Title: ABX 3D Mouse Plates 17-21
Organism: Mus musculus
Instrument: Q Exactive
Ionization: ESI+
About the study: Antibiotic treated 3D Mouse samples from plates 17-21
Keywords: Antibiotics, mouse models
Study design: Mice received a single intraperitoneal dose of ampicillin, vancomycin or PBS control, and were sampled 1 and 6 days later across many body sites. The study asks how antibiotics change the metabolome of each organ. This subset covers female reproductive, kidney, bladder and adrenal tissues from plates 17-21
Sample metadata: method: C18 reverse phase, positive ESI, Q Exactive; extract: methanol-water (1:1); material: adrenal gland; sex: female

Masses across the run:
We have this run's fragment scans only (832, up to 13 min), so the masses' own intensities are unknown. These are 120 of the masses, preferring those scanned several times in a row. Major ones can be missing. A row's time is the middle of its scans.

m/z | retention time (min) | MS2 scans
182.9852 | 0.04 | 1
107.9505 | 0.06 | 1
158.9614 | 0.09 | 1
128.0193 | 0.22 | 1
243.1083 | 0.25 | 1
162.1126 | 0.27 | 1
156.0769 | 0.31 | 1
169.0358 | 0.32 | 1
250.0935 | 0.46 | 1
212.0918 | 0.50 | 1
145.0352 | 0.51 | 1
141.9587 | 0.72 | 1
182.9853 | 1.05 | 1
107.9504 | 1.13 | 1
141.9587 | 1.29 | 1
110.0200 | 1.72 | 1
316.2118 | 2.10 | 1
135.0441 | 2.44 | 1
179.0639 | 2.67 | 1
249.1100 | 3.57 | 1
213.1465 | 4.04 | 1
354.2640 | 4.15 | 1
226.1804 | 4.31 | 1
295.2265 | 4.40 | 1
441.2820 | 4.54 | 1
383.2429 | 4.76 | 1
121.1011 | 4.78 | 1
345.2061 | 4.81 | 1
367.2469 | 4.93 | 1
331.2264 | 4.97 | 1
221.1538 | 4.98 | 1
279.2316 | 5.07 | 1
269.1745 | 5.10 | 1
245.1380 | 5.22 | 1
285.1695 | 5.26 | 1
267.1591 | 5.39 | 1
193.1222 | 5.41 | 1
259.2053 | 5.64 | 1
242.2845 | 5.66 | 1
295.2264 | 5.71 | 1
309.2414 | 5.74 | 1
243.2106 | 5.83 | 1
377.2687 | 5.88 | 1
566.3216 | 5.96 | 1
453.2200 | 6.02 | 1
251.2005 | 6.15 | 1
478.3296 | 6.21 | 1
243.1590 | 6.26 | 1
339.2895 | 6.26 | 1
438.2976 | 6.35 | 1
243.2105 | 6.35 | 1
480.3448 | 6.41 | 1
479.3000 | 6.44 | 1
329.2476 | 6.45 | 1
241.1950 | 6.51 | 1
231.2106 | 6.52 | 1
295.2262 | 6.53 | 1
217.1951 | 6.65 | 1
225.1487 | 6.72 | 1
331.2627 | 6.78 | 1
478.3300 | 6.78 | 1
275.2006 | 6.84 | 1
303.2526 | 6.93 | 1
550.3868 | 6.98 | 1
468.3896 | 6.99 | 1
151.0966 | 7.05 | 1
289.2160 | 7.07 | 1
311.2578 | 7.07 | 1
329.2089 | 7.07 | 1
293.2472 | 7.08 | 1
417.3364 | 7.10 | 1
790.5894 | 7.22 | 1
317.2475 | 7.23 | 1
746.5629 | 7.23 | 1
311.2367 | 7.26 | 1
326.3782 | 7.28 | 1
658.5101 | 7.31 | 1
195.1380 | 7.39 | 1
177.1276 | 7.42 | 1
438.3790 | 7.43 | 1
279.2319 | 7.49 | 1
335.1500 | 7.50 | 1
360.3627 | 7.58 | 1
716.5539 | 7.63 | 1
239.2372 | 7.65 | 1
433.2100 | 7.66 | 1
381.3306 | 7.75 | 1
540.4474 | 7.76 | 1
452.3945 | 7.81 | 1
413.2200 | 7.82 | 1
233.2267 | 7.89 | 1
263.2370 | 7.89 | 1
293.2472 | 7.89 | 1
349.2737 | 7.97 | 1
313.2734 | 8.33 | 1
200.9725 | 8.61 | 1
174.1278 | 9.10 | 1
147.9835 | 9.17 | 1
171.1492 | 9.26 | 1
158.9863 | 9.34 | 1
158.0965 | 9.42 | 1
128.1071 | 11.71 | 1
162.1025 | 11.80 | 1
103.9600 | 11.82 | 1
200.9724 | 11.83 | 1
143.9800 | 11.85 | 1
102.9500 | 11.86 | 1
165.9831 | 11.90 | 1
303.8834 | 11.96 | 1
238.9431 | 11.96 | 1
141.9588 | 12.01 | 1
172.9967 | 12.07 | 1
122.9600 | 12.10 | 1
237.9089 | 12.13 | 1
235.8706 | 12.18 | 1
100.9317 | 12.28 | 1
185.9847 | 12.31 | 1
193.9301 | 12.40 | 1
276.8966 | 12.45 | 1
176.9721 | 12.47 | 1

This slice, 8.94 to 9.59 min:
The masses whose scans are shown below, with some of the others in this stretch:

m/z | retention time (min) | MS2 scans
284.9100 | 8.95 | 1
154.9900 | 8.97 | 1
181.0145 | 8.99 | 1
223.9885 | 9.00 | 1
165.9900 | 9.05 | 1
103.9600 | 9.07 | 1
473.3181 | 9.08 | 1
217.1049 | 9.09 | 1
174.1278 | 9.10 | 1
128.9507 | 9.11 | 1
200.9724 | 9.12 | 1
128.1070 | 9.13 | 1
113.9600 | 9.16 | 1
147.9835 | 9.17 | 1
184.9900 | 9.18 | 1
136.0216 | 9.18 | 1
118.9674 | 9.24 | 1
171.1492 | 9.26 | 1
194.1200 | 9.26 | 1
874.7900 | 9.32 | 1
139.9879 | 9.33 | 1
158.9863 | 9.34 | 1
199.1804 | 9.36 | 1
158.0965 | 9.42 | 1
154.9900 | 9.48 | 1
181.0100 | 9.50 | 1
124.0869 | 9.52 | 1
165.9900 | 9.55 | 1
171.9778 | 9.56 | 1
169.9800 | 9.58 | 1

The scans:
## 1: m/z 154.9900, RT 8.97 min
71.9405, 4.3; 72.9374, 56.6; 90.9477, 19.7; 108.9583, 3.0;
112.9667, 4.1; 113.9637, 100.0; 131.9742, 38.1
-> Likely inorganic or metal-containing ion. (p = 0.80)

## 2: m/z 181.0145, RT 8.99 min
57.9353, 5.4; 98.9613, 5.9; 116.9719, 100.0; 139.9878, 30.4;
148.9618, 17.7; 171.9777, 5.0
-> Likely inorganic or metal-containing ion. (p = 0.80)

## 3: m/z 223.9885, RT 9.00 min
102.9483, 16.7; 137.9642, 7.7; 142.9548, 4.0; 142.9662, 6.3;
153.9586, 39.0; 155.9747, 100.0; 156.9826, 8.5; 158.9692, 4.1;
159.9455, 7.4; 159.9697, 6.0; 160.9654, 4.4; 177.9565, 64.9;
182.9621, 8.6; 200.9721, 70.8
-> Likely inorganic or metal-containing ion. (p = 0.80)

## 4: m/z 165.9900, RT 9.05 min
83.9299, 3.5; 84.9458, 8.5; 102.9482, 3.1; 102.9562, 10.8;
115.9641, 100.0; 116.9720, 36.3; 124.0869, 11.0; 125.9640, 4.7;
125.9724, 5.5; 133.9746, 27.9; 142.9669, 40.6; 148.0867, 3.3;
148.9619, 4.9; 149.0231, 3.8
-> Likely inorganic or metal-containing ion. (p = 0.80)

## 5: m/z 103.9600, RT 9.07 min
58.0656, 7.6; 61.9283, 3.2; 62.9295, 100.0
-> Likely inorganic or metal-containing ion. This scan alone may not settle the call. (p = 0.78)

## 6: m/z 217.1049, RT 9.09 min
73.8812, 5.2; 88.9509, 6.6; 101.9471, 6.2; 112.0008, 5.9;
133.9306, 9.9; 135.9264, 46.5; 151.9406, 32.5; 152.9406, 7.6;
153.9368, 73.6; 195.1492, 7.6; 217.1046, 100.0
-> Likely inorganic or metal-containing ion. (p = 0.80)

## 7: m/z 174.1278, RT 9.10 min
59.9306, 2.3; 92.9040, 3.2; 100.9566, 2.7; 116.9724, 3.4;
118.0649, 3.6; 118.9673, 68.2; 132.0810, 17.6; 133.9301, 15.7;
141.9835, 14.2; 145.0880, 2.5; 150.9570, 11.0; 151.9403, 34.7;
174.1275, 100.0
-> Tentative composition C12H16N+. This scan alone may not settle the call. Some main peaks are unassigned, so the spectrum may be mixed.

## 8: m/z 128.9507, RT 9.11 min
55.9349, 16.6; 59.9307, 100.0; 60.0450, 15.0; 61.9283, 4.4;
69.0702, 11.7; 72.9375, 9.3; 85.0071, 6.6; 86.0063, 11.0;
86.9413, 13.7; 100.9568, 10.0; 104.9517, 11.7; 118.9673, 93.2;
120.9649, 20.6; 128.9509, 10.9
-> Likely inorganic or metal-containing ion. (p = 0.80)

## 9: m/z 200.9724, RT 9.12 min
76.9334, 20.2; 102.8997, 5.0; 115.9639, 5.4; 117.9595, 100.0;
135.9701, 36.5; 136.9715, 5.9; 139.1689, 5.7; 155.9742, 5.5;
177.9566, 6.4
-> Likely inorganic or metal-containing ion. (p = 0.80)

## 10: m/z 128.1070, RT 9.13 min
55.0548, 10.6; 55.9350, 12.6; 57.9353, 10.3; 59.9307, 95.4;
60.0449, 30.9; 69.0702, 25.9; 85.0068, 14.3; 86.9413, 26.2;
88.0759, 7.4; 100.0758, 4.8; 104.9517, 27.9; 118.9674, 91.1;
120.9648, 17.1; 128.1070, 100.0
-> Tentative composition C7H14NO+. Some main peaks are unassigned, so the spectrum may be mixed.

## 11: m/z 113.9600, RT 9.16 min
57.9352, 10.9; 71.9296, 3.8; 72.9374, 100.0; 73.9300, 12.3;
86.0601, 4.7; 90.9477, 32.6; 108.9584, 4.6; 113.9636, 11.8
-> Likely inorganic or metal-containing ion. (p = 0.80)

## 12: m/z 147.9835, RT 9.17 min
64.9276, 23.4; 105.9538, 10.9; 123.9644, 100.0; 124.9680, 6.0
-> Likely inorganic or metal-containing ion. (p = 0.80)

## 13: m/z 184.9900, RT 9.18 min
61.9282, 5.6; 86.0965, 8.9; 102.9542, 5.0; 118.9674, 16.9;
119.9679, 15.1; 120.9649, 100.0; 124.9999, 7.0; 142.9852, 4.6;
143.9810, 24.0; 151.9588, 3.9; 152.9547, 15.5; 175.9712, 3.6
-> Likely inorganic or metal-containing ion. (p = 0.80)

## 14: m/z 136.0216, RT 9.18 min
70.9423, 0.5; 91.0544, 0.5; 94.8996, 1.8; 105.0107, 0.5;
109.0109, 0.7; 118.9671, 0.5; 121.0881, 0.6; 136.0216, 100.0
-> Tentative composition C7H6NS+.

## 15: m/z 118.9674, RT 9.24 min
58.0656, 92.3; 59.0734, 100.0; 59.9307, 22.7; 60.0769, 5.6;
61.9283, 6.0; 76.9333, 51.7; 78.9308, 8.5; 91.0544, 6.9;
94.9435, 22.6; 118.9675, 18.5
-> Likely inorganic or metal-containing ion. (p = 0.80)

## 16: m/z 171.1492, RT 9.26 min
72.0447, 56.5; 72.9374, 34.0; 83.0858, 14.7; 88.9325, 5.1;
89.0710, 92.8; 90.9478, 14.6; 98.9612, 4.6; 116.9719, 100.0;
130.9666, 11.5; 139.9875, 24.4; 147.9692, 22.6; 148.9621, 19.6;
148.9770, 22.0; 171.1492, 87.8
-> The ion is C9H19N2O+. This scan alone may not settle the call.

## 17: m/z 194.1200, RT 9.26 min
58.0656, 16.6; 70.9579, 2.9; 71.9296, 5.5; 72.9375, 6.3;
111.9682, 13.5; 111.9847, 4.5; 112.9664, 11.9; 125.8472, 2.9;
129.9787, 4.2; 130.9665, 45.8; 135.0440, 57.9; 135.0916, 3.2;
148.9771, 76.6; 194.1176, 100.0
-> Ion C11H16NO2+, likely [M+H]+ of C11H15NO2; structure open.

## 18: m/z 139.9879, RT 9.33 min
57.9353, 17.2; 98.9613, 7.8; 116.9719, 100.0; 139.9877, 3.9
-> Likely inorganic or metal-containing ion. (p = 0.80)

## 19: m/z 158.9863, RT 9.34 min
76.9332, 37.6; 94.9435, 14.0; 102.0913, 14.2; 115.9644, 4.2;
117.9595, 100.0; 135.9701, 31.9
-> Likely inorganic or metal-containing ion. (p = 0.80)

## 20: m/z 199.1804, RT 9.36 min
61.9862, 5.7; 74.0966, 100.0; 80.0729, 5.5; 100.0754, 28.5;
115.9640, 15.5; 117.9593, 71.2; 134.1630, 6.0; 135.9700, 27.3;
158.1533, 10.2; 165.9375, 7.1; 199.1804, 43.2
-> Ion C11H23N2O+, likely [M+H]+ of C11H22N2O; structure open. (p = 0.76). Class: Organic carbonic acids and derivatives.
Fragment ions:
  74.0966: C4H12N+
  100.0754: C5H10NO+
  158.1533: C9H20NO+
  199.1804: C11H23N2O+ (precursor)
Candidates for C11H22N2O [M+H]+, with the chance of each:
  49% 3-cyclohexyl-1,1-diethylurea, CCN(CC)C(=O)NC1CCCCC1
  51% other

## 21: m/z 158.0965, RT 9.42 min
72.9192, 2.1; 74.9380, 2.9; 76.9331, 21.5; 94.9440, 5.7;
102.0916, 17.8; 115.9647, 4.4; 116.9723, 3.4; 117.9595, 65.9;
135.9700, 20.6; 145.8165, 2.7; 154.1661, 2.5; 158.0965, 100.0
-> Likely inorganic or metal-containing ion. (p = 0.80)

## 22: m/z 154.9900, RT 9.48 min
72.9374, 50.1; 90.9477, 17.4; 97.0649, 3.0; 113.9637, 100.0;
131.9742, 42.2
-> Likely inorganic or metal-containing ion. (p = 0.80)

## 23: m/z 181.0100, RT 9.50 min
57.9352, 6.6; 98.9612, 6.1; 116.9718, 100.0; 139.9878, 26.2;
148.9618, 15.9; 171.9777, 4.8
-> Likely inorganic or metal-containing ion. (p = 0.80)

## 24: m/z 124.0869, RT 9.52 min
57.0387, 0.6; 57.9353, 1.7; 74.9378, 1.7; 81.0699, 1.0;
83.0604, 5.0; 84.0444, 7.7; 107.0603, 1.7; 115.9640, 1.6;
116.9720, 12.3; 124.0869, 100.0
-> Tentative composition C6H10N3+.

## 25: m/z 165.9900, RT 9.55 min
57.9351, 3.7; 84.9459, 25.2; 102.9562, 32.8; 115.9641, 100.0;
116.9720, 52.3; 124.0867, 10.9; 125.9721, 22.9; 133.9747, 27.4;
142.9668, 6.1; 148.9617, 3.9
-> Likely inorganic or metal-containing ion. (p = 0.80)

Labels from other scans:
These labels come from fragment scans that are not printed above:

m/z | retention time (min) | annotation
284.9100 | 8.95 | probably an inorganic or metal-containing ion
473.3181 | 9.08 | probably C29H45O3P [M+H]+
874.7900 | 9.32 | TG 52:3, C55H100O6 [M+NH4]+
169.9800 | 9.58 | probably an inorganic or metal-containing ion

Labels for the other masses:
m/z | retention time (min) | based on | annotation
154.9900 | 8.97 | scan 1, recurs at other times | probably an inorganic or metal-containing ion (perhaps background, or a peak's tail)
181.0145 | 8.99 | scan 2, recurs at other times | probably an inorganic or metal-containing ion (perhaps background, or a peak's tail)
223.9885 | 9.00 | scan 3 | probably an inorganic or metal-containing ion
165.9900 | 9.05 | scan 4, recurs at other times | probably an inorganic or metal-containing ion (perhaps background, or a peak's tail)
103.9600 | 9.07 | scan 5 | probably an inorganic or metal-containing ion
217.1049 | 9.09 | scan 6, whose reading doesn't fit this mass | unknown
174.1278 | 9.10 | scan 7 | tentatively C12H16N+ (the spectrum may be mixed)
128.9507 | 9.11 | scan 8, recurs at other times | probably an inorganic or metal-containing ion (perhaps background, or a peak's tail)
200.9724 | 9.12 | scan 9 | probably an inorganic or metal-containing ion
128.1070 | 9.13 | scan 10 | tentatively C7H14NO+ (the spectrum may be mixed)
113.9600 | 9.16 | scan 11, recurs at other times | probably an inorganic or metal-containing ion (perhaps background, or a peak's tail)
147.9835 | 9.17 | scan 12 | probably an inorganic or metal-containing ion
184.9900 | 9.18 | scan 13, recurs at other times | probably an inorganic or metal-containing ion (perhaps background, or a peak's tail)
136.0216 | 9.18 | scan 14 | tentatively C7H6NS+
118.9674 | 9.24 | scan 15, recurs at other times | probably an inorganic or metal-containing ion (perhaps background, or a peak's tail)
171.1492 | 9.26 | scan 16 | probably C9H19N2O+
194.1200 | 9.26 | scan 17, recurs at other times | probably C11H15NO2 [M+H]+ (perhaps background, or a peak's tail)
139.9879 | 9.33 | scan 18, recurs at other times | probably an inorganic or metal-containing ion (perhaps background, or a peak's tail)
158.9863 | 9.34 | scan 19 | probably an inorganic or metal-containing ion
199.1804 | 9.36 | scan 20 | probably C11H22N2O [M+H]+
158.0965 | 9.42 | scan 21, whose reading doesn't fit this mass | unknown
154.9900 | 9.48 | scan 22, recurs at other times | probably an inorganic or metal-containing ion (perhaps background, or a peak's tail)
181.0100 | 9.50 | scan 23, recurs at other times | probably an inorganic or metal-containing ion (perhaps background, or a peak's tail)
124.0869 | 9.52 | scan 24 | tentatively C6H10N3+
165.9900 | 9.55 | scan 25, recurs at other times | probably an inorganic or metal-containing ion (perhaps background, or a peak's tail)
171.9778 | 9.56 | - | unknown